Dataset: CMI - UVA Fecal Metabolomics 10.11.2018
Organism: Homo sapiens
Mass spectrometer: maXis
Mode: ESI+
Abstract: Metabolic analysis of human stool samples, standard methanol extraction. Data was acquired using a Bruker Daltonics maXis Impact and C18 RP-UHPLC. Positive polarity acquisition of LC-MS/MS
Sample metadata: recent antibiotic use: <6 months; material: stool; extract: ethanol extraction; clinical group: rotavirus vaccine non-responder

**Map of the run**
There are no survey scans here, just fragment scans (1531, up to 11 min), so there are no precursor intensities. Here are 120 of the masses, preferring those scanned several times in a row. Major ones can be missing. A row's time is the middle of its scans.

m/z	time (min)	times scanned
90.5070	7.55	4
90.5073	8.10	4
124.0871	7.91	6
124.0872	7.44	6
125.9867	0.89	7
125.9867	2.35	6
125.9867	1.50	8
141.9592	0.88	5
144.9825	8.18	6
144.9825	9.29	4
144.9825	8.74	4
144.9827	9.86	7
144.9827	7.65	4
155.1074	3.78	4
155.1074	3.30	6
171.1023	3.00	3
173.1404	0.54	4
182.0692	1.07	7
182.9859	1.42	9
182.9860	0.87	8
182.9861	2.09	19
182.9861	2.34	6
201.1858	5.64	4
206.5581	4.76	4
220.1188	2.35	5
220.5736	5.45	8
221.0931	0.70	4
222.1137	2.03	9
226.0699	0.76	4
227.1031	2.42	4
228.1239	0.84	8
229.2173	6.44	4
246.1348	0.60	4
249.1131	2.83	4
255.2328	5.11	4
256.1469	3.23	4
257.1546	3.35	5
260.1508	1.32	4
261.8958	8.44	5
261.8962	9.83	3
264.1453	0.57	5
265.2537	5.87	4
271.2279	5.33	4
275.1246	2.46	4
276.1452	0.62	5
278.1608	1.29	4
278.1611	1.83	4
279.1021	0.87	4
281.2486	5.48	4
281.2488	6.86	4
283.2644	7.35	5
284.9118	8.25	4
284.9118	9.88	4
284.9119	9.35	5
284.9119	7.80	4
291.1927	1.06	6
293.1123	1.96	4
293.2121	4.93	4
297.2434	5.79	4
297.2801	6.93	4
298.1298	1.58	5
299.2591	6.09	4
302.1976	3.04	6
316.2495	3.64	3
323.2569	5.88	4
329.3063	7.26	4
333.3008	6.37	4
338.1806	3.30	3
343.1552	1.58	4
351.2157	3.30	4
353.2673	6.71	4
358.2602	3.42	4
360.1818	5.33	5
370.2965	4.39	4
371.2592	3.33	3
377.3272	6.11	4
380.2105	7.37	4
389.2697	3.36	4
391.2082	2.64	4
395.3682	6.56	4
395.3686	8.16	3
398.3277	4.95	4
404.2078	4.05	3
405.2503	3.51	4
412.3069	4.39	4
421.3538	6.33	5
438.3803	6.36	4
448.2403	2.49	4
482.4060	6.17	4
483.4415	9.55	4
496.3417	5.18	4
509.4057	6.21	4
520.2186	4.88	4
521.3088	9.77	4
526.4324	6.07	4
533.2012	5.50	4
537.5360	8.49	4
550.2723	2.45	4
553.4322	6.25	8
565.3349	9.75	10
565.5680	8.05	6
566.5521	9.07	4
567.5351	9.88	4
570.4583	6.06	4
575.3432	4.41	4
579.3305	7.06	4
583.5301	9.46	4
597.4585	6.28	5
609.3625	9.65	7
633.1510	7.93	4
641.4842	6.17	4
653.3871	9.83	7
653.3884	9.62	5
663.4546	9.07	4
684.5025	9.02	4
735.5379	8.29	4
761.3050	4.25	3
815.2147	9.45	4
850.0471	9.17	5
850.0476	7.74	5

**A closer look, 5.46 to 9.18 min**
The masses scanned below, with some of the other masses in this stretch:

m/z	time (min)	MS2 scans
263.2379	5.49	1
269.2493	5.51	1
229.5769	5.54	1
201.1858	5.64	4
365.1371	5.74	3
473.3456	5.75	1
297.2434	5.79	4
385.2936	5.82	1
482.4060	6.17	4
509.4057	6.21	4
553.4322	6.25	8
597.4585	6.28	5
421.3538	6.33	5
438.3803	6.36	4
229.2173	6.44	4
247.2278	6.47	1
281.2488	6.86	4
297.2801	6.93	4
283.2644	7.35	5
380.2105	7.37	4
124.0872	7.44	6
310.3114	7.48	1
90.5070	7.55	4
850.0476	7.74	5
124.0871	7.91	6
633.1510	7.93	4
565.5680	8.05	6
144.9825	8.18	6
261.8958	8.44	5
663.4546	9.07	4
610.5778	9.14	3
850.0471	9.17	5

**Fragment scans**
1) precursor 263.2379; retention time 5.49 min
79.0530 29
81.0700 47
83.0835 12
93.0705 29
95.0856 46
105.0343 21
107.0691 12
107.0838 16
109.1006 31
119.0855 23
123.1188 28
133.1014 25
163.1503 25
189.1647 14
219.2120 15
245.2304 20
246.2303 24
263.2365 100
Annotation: Composition C18H31O+; not identified further.

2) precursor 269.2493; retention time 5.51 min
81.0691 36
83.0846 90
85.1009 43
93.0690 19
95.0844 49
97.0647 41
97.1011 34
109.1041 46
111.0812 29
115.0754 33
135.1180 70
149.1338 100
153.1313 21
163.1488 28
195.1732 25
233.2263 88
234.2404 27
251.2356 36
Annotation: Composition C17H33O2+; not identified further.

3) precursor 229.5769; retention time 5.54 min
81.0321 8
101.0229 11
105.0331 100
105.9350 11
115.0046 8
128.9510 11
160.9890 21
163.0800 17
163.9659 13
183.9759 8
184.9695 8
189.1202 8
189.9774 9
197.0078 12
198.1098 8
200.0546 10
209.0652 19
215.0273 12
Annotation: No formula scored well. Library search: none.

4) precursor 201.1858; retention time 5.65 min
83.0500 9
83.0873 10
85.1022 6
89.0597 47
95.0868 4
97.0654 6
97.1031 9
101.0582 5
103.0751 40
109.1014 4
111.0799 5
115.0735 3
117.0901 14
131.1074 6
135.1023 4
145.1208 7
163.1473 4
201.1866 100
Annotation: C12H25O2+; most likely C12H24O2 as [M+H]+. No structure assigned. This scan alone may not settle the call. Estimated probability 0.93.
Peak assignments: 83.0500 = C5H7O+ | 85.1022 = C6H13+ | 97.0654 = C6H9O+ | 103.0751 = C5H11O2+ | 109.1014 = C8H13+ | 131.1074 = C7H15O2+ | 201.1866 = precursor

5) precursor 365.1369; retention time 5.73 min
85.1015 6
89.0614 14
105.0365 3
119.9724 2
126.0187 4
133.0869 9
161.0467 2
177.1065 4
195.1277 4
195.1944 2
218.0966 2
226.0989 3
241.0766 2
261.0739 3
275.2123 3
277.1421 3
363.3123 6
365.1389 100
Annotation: Composition C20H22NaO5+; not identified further. Another ion of the same compound would help confirm this.

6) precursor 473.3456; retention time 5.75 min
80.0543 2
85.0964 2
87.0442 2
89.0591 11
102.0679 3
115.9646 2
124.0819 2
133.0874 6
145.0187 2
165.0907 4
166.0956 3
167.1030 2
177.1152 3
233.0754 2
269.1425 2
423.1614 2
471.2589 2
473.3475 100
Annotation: Ion formula probably C24H50NaO7+. This scan alone may not settle the call.

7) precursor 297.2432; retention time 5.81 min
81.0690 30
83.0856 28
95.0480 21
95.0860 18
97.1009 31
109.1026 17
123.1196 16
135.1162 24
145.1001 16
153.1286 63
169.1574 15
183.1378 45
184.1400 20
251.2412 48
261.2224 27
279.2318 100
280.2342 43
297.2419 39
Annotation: C18H33O3+; most likely C18H32O3 as [M+H]+. No structure assigned.

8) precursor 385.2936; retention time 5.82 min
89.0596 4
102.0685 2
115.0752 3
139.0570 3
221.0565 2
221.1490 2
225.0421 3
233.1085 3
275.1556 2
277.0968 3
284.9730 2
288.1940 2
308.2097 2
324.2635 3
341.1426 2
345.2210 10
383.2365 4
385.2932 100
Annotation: Ion formula probably C20H42NaO5+.

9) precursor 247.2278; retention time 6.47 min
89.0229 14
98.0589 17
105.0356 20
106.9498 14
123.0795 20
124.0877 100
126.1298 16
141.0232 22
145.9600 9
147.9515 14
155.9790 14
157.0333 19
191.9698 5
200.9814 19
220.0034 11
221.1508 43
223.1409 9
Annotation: Ion formula probably C14H31O3+. Another ion of the same compound would help confirm this. Much of the strong signal is not assigned to this ion.

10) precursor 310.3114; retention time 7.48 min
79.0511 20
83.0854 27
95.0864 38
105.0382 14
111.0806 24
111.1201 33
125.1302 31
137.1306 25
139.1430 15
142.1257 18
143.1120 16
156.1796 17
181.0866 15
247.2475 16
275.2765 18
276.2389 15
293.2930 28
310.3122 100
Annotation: Ion formula probably C20H40NO+. Much of the strong signal is not assigned to this ion.

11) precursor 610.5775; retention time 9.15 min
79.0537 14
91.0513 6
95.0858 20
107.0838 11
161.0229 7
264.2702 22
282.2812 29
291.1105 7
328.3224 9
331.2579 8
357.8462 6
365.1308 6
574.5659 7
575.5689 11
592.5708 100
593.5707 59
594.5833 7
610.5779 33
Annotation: Composition C38H76NO4+; not identified further.

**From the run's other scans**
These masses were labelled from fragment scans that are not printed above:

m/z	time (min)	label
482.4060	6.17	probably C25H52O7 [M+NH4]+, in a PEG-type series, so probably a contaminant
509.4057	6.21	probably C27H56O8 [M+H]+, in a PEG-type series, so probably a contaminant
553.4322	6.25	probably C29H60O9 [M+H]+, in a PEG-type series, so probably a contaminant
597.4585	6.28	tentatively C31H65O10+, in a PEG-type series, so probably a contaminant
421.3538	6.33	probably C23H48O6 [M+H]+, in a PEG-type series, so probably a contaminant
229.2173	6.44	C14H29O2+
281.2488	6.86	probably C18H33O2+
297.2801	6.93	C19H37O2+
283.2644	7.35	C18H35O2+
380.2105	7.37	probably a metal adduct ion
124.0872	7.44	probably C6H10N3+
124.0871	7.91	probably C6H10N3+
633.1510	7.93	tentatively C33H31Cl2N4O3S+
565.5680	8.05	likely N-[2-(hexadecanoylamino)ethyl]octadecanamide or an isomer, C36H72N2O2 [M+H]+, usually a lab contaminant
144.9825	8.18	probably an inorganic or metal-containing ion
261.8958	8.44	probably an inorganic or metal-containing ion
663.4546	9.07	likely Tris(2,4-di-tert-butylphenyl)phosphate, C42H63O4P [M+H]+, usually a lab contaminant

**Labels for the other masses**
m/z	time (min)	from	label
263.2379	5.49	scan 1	probably C18H31O+
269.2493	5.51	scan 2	probably C17H33O2+
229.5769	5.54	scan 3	unknown
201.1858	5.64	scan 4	probably C12H24O2 [M+H]+
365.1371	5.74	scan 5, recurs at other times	probably C20H22NaO5+ (perhaps background, or a peak's tail)
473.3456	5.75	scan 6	tentatively C24H50NaO7+
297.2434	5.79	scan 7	probably C18H32O3 [M+H]+
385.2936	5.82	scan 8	tentatively C20H42NaO5+
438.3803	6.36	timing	probably [M+NH4]+ of the molecule that gives 421.3538 (C23H48O6), in a PEG-type series, so probably a contaminant
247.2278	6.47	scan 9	tentatively C14H31O3+ (the spectrum may be mixed)
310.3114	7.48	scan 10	tentatively C20H40NO+ (the spectrum may be mixed)
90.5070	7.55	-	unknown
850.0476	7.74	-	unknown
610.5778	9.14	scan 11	probably C38H76NO4+
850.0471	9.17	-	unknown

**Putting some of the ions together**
- At 6.33 min, 2 masses probably come from one molecule, C23H48O6, in a PEG-type series, so probably a contaminant: 421.3538 [M+H]+ and 438.3803 [M+NH4]+.